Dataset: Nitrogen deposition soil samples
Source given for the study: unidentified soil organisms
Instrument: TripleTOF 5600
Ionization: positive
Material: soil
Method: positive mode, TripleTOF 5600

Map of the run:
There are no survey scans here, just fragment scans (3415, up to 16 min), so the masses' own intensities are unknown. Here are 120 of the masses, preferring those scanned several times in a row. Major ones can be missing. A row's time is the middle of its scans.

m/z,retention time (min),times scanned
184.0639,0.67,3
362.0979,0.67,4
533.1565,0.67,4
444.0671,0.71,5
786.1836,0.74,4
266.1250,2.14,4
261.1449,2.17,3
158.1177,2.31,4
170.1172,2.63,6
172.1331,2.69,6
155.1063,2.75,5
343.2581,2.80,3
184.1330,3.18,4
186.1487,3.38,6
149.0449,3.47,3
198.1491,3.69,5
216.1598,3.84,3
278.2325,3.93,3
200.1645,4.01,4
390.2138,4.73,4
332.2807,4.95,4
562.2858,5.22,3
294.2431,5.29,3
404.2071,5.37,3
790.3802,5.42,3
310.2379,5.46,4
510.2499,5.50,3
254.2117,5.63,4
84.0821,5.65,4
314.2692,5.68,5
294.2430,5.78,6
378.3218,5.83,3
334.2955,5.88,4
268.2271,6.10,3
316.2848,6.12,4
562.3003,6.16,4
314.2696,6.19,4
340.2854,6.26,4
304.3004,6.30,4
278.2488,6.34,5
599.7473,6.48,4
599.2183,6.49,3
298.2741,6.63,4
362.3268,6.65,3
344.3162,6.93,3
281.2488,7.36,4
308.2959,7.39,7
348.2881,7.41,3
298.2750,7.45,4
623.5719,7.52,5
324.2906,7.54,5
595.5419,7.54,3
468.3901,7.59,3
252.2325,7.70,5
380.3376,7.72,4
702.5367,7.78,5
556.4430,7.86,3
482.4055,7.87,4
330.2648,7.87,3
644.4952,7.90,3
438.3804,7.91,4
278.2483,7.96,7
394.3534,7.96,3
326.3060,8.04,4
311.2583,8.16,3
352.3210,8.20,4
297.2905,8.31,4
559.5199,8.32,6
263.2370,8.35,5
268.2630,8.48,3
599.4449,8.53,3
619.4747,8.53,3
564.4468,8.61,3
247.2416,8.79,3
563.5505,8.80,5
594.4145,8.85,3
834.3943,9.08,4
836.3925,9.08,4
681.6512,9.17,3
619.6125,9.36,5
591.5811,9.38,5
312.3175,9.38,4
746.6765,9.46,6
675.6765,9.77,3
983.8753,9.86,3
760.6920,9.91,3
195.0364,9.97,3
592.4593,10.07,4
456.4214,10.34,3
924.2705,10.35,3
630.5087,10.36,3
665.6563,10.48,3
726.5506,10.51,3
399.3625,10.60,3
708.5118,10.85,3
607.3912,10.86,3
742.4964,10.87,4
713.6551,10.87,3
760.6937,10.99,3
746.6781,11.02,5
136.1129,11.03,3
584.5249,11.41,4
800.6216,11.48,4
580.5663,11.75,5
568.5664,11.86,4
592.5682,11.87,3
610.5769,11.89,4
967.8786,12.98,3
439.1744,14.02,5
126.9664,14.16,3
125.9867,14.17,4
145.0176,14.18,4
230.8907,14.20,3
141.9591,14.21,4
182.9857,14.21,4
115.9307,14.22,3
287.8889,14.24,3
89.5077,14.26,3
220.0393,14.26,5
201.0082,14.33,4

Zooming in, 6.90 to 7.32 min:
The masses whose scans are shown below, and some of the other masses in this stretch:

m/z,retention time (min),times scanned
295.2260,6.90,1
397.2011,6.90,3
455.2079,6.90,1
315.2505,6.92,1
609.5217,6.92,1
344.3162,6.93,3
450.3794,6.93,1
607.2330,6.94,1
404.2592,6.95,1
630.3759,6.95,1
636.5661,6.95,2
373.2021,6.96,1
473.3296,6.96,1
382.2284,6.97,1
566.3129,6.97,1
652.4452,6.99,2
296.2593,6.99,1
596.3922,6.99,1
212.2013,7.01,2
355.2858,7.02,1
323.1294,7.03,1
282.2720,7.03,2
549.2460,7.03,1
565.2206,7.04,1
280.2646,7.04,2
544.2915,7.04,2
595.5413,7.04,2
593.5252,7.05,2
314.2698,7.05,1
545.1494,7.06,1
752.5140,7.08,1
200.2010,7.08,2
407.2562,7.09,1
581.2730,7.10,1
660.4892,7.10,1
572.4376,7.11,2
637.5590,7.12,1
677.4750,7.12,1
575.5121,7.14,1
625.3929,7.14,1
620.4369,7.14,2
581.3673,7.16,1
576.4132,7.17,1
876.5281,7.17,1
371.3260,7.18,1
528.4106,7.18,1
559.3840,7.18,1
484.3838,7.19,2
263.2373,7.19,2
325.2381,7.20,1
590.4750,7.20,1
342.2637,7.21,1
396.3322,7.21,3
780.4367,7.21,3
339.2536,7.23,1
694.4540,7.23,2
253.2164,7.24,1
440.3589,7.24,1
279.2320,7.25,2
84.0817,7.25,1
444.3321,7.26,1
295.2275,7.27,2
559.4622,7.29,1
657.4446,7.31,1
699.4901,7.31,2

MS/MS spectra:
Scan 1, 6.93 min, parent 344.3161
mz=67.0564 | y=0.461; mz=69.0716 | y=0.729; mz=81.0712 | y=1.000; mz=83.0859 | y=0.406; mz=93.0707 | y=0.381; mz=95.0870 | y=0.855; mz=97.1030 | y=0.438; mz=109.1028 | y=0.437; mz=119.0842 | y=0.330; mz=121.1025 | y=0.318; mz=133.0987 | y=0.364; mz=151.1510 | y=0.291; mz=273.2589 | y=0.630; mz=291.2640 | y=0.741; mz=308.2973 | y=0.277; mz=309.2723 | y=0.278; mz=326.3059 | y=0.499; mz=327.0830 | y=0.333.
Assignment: The ion is C20H42NO3+.
Assigned peaks: m/z 69.0716 C5H9+ | m/z 81.0712 C6H9+ | m/z 83.0859 C6H11+ | m/z 93.0707 C7H9+ | m/z 95.0870 C7H11+ | m/z 97.1030 C7H13+ | m/z 109.1028 C8H13+ | m/z 121.1025 C9H13+ | m/z 273.2589 C20H33+ | m/z 308.2973 C20H38NO+ | m/z 326.3059 C20H40NO2+

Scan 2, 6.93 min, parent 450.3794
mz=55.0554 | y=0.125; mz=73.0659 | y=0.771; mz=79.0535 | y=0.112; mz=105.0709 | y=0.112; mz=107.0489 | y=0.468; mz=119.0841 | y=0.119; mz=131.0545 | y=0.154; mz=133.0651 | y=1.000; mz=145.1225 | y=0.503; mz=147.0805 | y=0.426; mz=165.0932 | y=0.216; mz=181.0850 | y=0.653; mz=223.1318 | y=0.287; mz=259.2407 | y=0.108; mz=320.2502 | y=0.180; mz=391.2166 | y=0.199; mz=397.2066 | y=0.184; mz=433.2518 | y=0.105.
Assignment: By mass alone: 105.0709 C8H9+, 55.0554 C4H7+.

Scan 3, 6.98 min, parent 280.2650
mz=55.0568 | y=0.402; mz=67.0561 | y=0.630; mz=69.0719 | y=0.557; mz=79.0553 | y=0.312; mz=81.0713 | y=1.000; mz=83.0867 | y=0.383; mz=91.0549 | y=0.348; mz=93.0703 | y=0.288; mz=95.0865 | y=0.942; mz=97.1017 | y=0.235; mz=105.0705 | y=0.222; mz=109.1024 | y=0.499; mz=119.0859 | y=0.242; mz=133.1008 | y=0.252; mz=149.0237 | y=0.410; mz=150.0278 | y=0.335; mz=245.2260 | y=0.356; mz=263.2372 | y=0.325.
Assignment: The ion is C18H34NO+. Class: Fatty Acyls.
Assigned peaks: m/z 79.0553 C6H7+ | m/z 81.0713 C6H9+ | m/z 83.0867 C6H11+ | m/z 91.0549 C7H7+ | m/z 93.0703 C7H9+ | m/z 95.0865 C7H11+ | m/z 97.1017 C7H13+ | m/z 105.0705 C8H9+ | m/z 109.1024 C8H13+ | m/z 119.0859 C9H11+ | m/z 133.1008 C10H13+ | m/z 245.2260 C18H29+ | m/z 263.2372 C18H31O+

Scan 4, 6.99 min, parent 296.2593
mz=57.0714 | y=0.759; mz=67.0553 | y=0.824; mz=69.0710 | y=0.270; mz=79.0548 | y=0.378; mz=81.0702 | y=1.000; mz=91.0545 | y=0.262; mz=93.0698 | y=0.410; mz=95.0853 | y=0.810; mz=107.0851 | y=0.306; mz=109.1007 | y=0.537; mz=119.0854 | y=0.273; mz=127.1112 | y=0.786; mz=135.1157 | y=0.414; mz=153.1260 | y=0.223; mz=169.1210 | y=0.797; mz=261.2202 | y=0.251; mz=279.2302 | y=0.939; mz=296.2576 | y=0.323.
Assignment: The ion is C18H34NO2+.
Assigned peaks: m/z 57.0714 C4H9+ | m/z 67.0553 C5H7+ | m/z 69.0710 C5H9+ | m/z 79.0548 C6H7+ | m/z 81.0702 C6H9+ | m/z 91.0545 C7H7+ | m/z 93.0698 C7H9+ | m/z 95.0853 C7H11+ | m/z 107.0851 C8H11+ | m/z 109.1007 C8H13+ | m/z 119.0854 C9H11+ | m/z 127.1112 C8H15O+ | m/z 135.1157 C10H15+ | m/z 261.2202 C18H29O+ | m/z 279.2302 C18H31O2+ | m/z 296.2576 C18H34NO2+ precursor

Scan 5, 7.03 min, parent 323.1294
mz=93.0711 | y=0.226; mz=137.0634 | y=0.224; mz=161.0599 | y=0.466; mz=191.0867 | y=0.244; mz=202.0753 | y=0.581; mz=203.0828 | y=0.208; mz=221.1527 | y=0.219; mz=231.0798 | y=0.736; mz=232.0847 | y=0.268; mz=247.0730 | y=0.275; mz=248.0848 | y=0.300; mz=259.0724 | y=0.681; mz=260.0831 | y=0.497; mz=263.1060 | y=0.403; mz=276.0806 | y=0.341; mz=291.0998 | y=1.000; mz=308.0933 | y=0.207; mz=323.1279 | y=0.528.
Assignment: The ion is C20H19O4+.
Assigned peaks: m/z 93.0711 C7H9+ | m/z 161.0599 C10H9O2+ | m/z 191.0867 C15H11+ | m/z 231.0798 C17H11O+ | m/z 263.1060 C18H15O2+ | m/z 291.0998 C19H15O3+ | m/z 323.1279 C20H19O4+ precursor

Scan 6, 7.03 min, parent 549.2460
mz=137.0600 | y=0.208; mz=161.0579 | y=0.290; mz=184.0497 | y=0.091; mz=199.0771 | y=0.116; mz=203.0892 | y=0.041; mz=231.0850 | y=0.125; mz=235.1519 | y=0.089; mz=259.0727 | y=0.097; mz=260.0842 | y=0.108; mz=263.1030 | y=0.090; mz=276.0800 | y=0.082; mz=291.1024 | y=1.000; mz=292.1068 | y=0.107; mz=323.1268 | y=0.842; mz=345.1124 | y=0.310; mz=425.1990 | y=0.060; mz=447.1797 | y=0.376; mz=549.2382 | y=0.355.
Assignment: [M+Na]+ of C30H38O8, probably COc1cc(C2Oc3c(OC)cc(C=CCOC(=O)CC(C)C)cc3C2COC(=O)CC(C)C)ccc1O. Class: 2-arylbenzofuran flavonoids.
Assigned peaks: m/z 137.0600 C8H9O2+ | m/z 161.0579 C8H10NaO2+ | m/z 199.0771 C13H11O2+ | m/z 203.0892 C7H16NaO5+ | m/z 259.0727 C16H12NaO2+ | m/z 263.1030 C16H16NaO2+ | m/z 345.1124 C20H18NaO4+ | m/z 425.1990 C25H29O6+
Candidates for C30H38O8 [M+Na]+, with the chance of each: 73% COc1cc(C2Oc3c(OC)cc(C=CCOC(=O)CC(C)C)cc3C2COC(=O)CC(C)C)ccc1O | 27% not listed

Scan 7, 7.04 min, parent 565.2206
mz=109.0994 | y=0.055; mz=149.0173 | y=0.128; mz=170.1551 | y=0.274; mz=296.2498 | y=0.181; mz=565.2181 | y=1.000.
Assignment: Comes out with scan 6, and the two masses fit one molecule, C30H38O8, as [M+Na]+ there and [M+K]+ here. That would make the ion C30H38KO8+.

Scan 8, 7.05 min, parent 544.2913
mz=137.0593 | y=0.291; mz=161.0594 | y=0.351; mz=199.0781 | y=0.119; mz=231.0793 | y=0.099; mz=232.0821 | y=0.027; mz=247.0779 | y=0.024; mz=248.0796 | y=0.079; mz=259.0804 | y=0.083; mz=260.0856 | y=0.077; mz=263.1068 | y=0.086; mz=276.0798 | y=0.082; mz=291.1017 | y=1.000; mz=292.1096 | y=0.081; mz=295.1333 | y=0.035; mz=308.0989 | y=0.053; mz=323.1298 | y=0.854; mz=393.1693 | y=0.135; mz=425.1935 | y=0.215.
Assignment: Comes out with scan 6, and the two masses fit one molecule, C30H38O8, as [M+Na]+ there and [M+NH4]+ here. The ion is then C30H42NO8+.
Assigned peaks: m/z 137.0593 C8H9O2+ | m/z 161.0594 C10H9O2+ | m/z 231.0793 C17H11O+ | m/z 259.0804 C11H15O7+ | m/z 263.1068 C18H15O2+ | m/z 291.1017 C19H15O3+ | m/z 323.1298 C20H19O4+ | m/z 425.1935 C25H29O6+
Candidates for C30H38O8 [M+NH4]+, with the chance of each: 49% COc1cc(C2Oc3c(OC)cc(C=CCOC(=O)CC(C)C)cc3C2COC(=O)CC(C)C)ccc1O | 51% not listed

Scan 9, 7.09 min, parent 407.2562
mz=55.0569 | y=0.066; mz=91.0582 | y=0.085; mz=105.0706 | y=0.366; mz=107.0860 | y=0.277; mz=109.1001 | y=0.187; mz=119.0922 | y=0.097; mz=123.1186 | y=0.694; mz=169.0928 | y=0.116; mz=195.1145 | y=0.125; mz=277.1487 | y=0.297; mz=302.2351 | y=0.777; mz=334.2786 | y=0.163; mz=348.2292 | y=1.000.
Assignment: By mass alone: 123.1186 C9H15+, 107.0860 C8H11+, 105.0706 C8H9+.

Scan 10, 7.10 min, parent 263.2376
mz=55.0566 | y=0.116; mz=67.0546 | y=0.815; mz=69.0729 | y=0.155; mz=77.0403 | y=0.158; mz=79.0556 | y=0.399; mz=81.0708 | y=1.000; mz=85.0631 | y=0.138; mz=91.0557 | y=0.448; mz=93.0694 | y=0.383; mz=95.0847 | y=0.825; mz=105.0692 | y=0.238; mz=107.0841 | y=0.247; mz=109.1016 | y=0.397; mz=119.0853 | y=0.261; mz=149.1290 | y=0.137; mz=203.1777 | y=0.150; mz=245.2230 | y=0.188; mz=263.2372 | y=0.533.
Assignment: The ion is C18H31O+. Class: Fatty Acyls.
Assigned peaks: m/z 67.0546 C5H7+ | m/z 77.0403 C6H5+ | m/z 79.0556 C6H7+ | m/z 81.0708 C6H9+ | m/z 91.0557 C7H7+ | m/z 93.0694 C7H9+ | m/z 95.0847 C7H11+ | m/z 105.0692 C8H9+ | m/z 109.1016 C8H13+ | m/z 119.0853 C9H11+ | m/z 263.2372 C18H31O+ precursor

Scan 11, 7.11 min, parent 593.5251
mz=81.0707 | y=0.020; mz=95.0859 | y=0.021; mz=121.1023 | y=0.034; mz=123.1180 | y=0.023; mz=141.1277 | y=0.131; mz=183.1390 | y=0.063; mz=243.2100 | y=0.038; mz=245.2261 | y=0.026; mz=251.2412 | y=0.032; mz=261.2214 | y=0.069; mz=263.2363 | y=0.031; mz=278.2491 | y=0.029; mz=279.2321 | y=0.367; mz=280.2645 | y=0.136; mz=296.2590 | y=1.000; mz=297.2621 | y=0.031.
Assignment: Ranked ion formulas (unconfirmed): C36H69N2O4+, score 0.36.

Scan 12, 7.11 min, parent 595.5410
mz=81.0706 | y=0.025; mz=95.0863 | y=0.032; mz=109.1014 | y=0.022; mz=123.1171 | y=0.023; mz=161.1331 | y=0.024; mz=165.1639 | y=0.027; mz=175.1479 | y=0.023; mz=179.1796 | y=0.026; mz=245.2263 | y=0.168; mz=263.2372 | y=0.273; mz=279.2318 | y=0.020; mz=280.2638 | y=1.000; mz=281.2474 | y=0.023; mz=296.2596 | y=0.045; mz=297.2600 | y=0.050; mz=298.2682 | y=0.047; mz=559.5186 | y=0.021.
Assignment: Tentative composition C36H71N2O4+.
Assigned peaks: m/z 245.2263 C18H29+ | m/z 263.2372 C18H31O+ | m/z 280.2638 C18H34NO+ | m/z 296.2596 C18H34NO2+ | m/z 297.2600 C22H33+

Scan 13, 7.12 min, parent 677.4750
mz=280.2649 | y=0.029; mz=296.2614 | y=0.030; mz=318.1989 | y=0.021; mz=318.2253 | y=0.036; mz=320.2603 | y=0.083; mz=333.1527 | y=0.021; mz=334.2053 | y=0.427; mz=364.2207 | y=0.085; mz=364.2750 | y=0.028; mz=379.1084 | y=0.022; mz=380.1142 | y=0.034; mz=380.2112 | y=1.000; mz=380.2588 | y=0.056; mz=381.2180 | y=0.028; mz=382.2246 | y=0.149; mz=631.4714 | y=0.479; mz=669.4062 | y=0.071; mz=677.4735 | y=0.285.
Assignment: Mass differences fit CH2O2 to 631.4714. Ranked ion formulas (unconfirmed): C38H65N2O8+, score 0.28.

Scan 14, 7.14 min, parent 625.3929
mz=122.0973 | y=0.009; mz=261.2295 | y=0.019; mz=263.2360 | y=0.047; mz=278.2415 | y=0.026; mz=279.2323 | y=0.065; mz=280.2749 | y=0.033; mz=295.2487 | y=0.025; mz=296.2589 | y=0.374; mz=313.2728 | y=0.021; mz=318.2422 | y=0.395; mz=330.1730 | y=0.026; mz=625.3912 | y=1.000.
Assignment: Tentative composition C32H58NaO10+. This ion alone may not settle the call.
Assigned peaks: m/z 313.2728 C19H37O3+ | m/z 625.3912 C32H58NaO10+ precursor

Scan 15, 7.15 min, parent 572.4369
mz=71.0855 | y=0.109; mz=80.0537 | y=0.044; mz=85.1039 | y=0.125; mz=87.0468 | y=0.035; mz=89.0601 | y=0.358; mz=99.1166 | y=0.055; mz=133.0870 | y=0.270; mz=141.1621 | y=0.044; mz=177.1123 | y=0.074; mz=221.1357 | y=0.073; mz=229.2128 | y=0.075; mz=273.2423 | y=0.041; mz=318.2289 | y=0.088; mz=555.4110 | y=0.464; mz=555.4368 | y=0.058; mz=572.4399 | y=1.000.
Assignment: Likely formula C28H58O10 ([M+NH4]+, ion C28H62NO10+).
Assigned peaks: m/z 71.0855 C5H11+ | m/z 89.0601 C4H9O2+ | m/z 99.1166 C7H15+ | m/z 133.0870 C6H13O3+ | m/z 177.1123 C8H17O4+ | m/z 273.2423 C16H33O3+ | m/z 555.4110 C28H59O10+ | m/z 572.4399 C28H62NO10+ precursor
Candidates for C28H58O10 [M+NH4]+, with the chance of each: 46% CCCCCCCCCCOCCOCCOCCOCCOCCOCCOCCOCCOCCO | 54% not listed

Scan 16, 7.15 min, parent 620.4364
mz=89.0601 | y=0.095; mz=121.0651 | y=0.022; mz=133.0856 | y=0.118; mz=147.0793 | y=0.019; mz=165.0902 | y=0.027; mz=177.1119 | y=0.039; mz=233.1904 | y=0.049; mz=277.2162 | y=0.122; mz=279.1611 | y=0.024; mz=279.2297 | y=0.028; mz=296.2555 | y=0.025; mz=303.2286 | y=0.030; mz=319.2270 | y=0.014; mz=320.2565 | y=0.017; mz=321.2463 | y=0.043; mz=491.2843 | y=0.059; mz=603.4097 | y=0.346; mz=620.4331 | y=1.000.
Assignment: [M+NH4]+ of C32H58O10; a weak lead is Igepal CA, CC(C)(C)CC(C)(C)c1ccc(OCCOCCOCCOCCOCCOCCOCCOCCOCCO)cc1 or something close to it. Class: Benzene and substituted derivatives.
Assigned peaks: m/z 89.0601 C4H9O2+ | m/z 121.0651 C8H9O+ | m/z 133.0856 C6H13O3+ | m/z 165.0902 C10H13O2+ | m/z 177.1119 C8H17O4+ | m/z 233.1904 C16H25O+ | m/z 277.2162 C18H29O2+ | m/z 279.1611 C16H23O4+ | m/z 491.2843 C24H43O10+ | m/z 603.4097 C32H59O10+ | m/z 620.4331 C32H62NO10+ precursor
Candidates for C32H58O10 [M+NH4]+, with the chance of each: 41% Igepal CA, CC(C)(C)CC(C)(C)c1ccc(OCCOCCOCCOCCOCCOCCOCCOCCOCCO)cc1 | 8% CCCCCCCCc1ccc(OCCOCCOCCOCCOCCOCCOCCOCCOCCO)cc1 | 51% not listed

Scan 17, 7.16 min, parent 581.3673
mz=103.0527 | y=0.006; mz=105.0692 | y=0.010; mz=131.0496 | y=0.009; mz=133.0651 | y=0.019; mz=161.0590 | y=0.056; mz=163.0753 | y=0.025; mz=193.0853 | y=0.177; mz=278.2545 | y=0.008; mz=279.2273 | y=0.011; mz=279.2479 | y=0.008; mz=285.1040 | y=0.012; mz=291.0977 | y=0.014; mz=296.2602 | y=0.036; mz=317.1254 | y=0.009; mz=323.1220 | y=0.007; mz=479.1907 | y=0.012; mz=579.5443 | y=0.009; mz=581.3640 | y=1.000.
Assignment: Likely formula C30H54O9 ([M+Na]+, ion C30H54NaO9+). This ion alone may not settle the call.
Assigned peaks: m/z 131.0496 C9H7O+ | m/z 133.0651 C9H9O+ | m/z 163.0753 C10H11O2+ | m/z 317.1254 C14H21O8+ | m/z 581.3640 C30H54NaO9+ precursor

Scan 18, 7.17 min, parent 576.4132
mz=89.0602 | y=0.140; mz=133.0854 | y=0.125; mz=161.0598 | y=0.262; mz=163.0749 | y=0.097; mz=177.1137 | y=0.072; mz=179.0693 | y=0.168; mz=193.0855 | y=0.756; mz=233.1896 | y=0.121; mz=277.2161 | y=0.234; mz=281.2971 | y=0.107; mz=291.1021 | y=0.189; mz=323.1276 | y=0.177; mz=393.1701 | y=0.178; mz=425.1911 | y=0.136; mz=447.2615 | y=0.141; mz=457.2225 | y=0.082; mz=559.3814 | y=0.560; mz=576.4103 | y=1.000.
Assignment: Appears at about the same time as scan 17, and together they fit one molecule, C30H54O9, as [M+Na]+ there and [M+NH4]+ here. [M+NH4]+ of C30H54O9; a weak lead is Anapoe-X-114, CC(C)(C)CC(C)(C)c1ccc(OCCOCCOCCOCCOCCOCCOCCOCCO)cc1 or something close to it. Class: Benzene and substituted derivatives.
Assigned peaks: m/z 89.0602 C4H9O2+ | m/z 133.0854 C6H13O3+ | m/z 161.0598 C10H9O2+ | m/z 163.0749 C10H11O2+ | m/z 177.1137 C8H17O4+ | m/z 179.0693 C10H11O3+ | m/z 193.0855 C11H13O3+ | m/z 233.1896 C16H25O+ | m/z 277.2161 C18H29O2+ | m/z 447.2615 C22H39O9+ | m/z 559.3814 C30H55O9+ | m/z 576.4103 C30H58NO9+ precursor
Candidates for C30H54O9 [M+NH4]+, with the chance of each: 41% Anapoe-X-114, CC(C)(C)CC(C)(C)c1ccc(OCCOCCOCCOCCOCCOCCOCCOCCO)cc1 | 6% CCCCCCCCc1ccc(OCCOCCOCCOCCOCCOCCOCCOCCO)cc1 | 53% not listed

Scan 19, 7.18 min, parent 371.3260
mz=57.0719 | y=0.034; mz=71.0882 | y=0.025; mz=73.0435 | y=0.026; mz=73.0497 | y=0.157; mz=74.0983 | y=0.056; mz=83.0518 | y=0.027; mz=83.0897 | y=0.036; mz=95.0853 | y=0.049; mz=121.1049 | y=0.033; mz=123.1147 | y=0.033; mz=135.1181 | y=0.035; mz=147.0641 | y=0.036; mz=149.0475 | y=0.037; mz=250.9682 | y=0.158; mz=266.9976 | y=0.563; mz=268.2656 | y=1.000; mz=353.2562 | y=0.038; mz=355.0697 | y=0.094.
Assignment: Tentative composition C21H43N2O3+.
Assigned peaks: m/z 95.0853 C7H11+ | m/z 268.2656 C17H34NO+

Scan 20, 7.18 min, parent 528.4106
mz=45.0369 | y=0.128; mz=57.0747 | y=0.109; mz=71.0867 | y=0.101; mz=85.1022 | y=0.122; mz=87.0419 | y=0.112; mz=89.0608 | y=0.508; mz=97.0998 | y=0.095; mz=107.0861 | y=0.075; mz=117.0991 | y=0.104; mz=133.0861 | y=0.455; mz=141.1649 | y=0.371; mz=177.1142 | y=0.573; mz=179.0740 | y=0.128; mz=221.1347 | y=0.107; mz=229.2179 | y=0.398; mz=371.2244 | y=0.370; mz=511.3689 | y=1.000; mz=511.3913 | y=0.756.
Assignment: By mass alone: 141.1649 C10H21+, 107.0861 C8H11+, 89.0608 C4H9O2+, 85.1022 C6H13+, 71.0867 C5H11+. Possible markers: 89.0608 (polyethylene glycol unit).

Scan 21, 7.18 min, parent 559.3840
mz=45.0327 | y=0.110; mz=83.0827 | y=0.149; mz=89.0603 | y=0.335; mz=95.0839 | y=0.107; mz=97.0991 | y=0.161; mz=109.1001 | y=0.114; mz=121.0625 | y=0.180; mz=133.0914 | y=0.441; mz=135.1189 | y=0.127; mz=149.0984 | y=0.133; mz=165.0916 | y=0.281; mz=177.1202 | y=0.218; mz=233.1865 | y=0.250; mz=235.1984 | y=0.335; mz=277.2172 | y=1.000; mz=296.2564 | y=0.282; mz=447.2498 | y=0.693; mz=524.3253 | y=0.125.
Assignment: Comes out with scan 18, and together they fit one molecule, C30H54O9, as [M+NH4]+ there and [M+H]+ here. So this ion is probably C30H55O9+.

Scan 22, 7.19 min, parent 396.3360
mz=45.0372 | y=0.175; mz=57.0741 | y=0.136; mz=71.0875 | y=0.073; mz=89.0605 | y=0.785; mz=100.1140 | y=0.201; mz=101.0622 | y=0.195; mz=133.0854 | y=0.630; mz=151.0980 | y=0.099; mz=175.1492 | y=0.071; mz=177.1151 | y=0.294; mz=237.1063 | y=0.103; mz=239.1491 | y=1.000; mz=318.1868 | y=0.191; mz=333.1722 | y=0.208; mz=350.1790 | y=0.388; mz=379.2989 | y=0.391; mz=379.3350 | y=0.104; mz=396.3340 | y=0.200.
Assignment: Likely formula C20H42O6 ([M+NH4]+, ion C20H46NO6+). A better scan would help confirm this.
Assigned peaks: m/z 89.0605 C4H9O2+ | m/z 133.0854 C6H13O3+ | m/z 151.0980 C6H15O4+ | m/z 175.1492 C13H19+ | m/z 239.1491 C10H23O6+ | m/z 396.3340 C20H46NO6+ precursor
Candidates for C20H42O6 [M+NH4]+, with the chance of each: 33% 2-[2-[2-[2-(2-decoxyethoxy)ethoxy]ethoxy]ethoxy]ethanol, CCCCCCCCCCOCCOCCOCCOCCOCCO | 5% CC(C)CCCCCCCOCCOCCOCCOCCOCCO | 62% not listed

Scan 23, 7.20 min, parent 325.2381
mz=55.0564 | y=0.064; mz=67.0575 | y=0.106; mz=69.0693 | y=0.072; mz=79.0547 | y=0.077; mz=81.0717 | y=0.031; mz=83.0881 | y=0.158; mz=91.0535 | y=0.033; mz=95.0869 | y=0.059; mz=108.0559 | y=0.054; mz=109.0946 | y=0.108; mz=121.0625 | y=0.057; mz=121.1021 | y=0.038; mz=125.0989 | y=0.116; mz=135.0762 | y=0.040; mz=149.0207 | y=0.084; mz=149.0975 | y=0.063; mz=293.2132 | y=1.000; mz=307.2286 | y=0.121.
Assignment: A weak lead: FA 18:3;O2 methyl ester, C19H32O4, [M+H]+.
Assigned peaks: m/z 69.0693 C5H9+ | m/z 79.0547 C6H7+ | m/z 95.0869 C7H11+ | m/z 149.0975 C10H13O+ | m/z 293.2132 C18H29O3+ | m/z 307.2286 C19H31O3+

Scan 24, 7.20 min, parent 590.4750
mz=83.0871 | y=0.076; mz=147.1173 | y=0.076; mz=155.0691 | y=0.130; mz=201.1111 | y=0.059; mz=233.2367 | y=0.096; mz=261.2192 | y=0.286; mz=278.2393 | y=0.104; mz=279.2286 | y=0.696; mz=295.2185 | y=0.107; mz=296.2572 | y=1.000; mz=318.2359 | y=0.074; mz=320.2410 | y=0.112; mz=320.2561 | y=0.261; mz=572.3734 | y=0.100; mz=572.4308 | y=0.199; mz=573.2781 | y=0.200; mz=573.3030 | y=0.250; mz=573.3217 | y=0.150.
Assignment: By mass alone: 147.1173 C11H15+, 83.0871 C6H11+.

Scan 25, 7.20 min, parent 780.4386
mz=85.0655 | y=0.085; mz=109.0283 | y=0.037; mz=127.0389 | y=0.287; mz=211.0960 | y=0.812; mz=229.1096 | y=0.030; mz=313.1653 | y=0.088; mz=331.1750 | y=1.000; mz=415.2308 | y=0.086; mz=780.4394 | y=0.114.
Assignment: Likely formula C37H62O16 ([M+NH4]+, ion C37H66NO16+). Class: Saccharolipids.
Assigned peaks: m/z 85.0655 C5H9O+ | m/z 127.0389 C6H7O3+ | m/z 211.0960 C11H15O4+ | m/z 313.1653 C16H25O6+ | m/z 331.1750 C16H27O7+ | m/z 780.4394 C37H66NO16+ precursor
Candidates for C37H62O16 [M+NH4]+, with the chance of each: 28% CC(C)CC(=O)OC1C(CO)OC(OC2(CO)OC(CO)C(OC(=O)CC(C)C)C2OC(=O)CC(C)C)C(OC(=O)CC(C)C)C1OC(=O)CC(C)C | 9% CC(C)CC(=O)OCC1OC(COC(=O)CC(C)C)(OC2OC(CO)C(OC(=O)CC(C)C)C(OC(=O)CC(C)C)C2OC(=O)CC(C)C)C(O)C1O | 5% CC(C)CC(=O)OCC1OC(CO)(OC2OC(CO)C(OC(=O)CC(C)C)C(O)C2OC(=O)CC(C)C)C(OC(=O)CC(C)C)C1OC(=O)CC(C)C | 4% CC(C)CC(=O)OCC1OC(OC2(CO)OC(COC(=O)CC(C)C)C(OC(=O)CC(C)C)C2OC(=O)CC(C)C)C(OC(=O)CC(C)C)C(O)C1O | 54% not listed

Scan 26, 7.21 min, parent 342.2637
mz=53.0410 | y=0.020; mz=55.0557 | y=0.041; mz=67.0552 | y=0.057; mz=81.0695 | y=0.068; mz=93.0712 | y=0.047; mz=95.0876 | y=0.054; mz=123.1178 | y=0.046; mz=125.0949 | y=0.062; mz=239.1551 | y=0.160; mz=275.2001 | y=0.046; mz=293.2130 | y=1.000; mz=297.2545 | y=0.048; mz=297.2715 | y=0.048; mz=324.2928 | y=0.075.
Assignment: Appears at about the same time as scan 23, and the two masses fit one molecule, C19H32O4, as [M+H]+ there and [M+NH4]+ here. The ion is then C19H36NO4+.
Assigned peaks: m/z 55.0557 C4H7+ | m/z 67.0552 C5H7+ | m/z 81.0695 C6H9+ | m/z 93.0712 C7H9+ | m/z 123.1178 C9H15+ | m/z 125.0949 C8H13O+ | m/z 275.2001 C18H27O2+ | m/z 293.2130 C18H29O3+

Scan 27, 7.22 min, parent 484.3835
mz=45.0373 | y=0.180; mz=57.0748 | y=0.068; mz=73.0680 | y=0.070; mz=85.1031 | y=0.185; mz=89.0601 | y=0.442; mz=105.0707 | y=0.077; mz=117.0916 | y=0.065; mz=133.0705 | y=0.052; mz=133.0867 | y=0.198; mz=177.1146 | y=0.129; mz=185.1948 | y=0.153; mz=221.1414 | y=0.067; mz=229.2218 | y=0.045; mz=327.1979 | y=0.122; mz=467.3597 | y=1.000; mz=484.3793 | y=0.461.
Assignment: Likely formula C24H50O8 ([M+NH4]+, ion C24H54NO8+). Class: Organooxygen compounds.
Assigned peaks: m/z 89.0601 C4H9O2+ | m/z 105.0707 C8H9+ | m/z 117.0916 C6H13O2+ | m/z 133.0867 C6H13O3+ | m/z 467.3597 C24H51O8+
Candidates for C24H50O8 [M+NH4]+, with the chance of each: 61% CCCCCCCCCCOCCOCCOCCOCCOCCOCCOCCO | 39% not listed

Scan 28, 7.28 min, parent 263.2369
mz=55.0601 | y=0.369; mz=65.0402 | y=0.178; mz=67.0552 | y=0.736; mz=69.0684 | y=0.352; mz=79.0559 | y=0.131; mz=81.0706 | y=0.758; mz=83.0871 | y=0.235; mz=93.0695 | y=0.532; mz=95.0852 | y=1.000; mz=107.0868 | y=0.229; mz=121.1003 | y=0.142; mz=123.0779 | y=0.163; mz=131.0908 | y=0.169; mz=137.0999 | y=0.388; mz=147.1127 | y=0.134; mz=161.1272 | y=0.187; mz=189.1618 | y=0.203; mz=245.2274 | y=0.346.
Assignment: The ion is C18H31O+.
Assigned peaks: m/z 65.0402 C5H5+ | m/z 67.0552 C5H7+ | m/z 79.0559 C6H7+ | m/z 81.0706 C6H9+ | m/z 83.0871 C6H11+ | m/z 93.0695 C7H9+ | m/z 95.0852 C7H11+ | m/z 107.0868 C8H11+ | m/z 121.1003 C9H13+ | m/z 245.2274 C18H29+

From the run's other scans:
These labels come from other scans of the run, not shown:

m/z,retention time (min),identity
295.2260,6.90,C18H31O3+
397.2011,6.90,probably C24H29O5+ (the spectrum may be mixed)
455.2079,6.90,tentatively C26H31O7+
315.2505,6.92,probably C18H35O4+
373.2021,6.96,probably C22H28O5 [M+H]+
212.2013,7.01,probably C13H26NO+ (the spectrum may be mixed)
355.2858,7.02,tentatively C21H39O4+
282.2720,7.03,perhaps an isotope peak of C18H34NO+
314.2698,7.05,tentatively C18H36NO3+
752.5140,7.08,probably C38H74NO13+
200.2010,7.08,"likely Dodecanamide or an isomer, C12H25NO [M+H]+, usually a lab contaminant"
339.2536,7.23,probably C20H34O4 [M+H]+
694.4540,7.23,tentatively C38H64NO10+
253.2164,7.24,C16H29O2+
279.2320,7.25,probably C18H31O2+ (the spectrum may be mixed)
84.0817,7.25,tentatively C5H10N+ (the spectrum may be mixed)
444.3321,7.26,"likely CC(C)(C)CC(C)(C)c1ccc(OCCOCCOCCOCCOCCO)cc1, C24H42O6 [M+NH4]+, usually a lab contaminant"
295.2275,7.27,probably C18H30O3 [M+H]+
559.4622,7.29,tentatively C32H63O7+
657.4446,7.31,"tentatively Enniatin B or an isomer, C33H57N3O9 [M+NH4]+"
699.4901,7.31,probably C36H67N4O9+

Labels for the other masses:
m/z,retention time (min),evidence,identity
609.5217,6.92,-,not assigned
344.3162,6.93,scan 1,C20H42NO3+
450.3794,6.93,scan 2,not assigned
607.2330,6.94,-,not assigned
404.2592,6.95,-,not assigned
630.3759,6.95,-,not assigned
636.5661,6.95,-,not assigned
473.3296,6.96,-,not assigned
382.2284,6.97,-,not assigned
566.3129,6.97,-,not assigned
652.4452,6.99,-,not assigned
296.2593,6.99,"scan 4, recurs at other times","C18H34NO2+ (perhaps background, or a peak's tail)"
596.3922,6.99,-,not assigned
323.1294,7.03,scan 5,C20H19O4+
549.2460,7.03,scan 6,"likely COc1cc(C2Oc3c(OC)cc(C=CCOC(=O)CC(C)C)cc3C2COC(=O)CC(C)C)ccc1O, C30H38O8 [M+Na]+"
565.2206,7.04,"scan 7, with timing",probably [M+K]+ of the molecule that gives 549.2460 (C30H38O8)
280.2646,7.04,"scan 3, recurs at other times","C18H34NO+ (perhaps background, or a peak's tail)"
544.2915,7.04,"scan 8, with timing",probably [M+NH4]+ of the molecule that gives 549.2460 (C30H38O8)
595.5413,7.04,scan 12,tentatively C36H71N2O4+
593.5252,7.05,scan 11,not assigned
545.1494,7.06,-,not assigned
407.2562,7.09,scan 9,not assigned
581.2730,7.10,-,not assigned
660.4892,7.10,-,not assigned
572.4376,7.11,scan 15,"probably C28H58O10 [M+NH4]+, in a PEG-type series, so probably a contaminant"
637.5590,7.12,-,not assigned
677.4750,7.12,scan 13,not assigned
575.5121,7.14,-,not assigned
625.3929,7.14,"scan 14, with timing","probably [M+Na]+ of the molecule that gives 620.4369 (tentatively Igepal CA or an isomer), usually a lab contaminant"
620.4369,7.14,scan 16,"tentatively Igepal CA or an isomer, C32H58O10 [M+NH4]+, usually a lab contaminant"
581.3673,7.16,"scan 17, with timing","probably [M+Na]+ of the molecule that gives 576.4132 (tentatively Anapoe-X-114 or an isomer), usually a lab contaminant"
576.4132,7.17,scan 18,"tentatively Anapoe-X-114 or an isomer, C30H54O9 [M+NH4]+, usually a lab contaminant"
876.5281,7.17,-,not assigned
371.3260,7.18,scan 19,tentatively C21H43N2O3+
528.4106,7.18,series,"probably an ethoxylated polymer, one of a series with steps of C2H4O"
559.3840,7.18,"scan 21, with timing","probably [M+H]+ of the molecule that gives 576.4132 (tentatively Anapoe-X-114 or an isomer), usually a lab contaminant"
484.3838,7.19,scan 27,"probably C24H50O8 [M+NH4]+, in a PEG-type series, so probably a contaminant"
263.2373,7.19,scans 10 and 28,C18H31O+
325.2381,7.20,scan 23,"tentatively FA 18:3;O2 methyl ester, C19H32O4 [M+H]+"
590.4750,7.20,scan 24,not assigned
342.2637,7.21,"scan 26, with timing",probably [M+NH4]+ of the molecule that gives 325.2381 (tentatively FA 18:3;O2 methyl ester)
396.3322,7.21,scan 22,"probably C20H42O6 [M+NH4]+, in a PEG-type series, so probably a contaminant"
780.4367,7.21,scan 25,probably C37H62O16 [M+NH4]+
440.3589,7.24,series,"probably an ethoxylated polymer, one of a series with steps of C2H4O"

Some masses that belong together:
- At 7.03 min, 3 masses probably come from one molecule, likely COc1cc(C2Oc3c(OC)cc(C=CCOC(=O)CC(C)C)cc3C2COC(=O)CC(C)C)ccc1O (C30H38O8): 549.2460 [M+Na]+, 544.2915 [M+NH4]+ and 565.2206 [M+K]+.
- At 7.14 min, 2 masses probably come from one molecule, tentatively Igepal CA or an isomer (C32H58O10), usually a lab contaminant: 620.4369 [M+NH4]+ and 625.3929 [M+Na]+.
- At 7.17 min, 3 masses probably come from one molecule, tentatively Anapoe-X-114 or an isomer (C30H54O9), usually a lab contaminant: 576.4132 [M+NH4]+, 559.3840 [M+H]+ and 581.3673 [M+Na]+.
- At 7.20 min, 2 masses probably come from one molecule, tentatively FA 18:3;O2 methyl ester (C19H32O4): 325.2381 [M+H]+ and 342.2637 [M+NH4]+.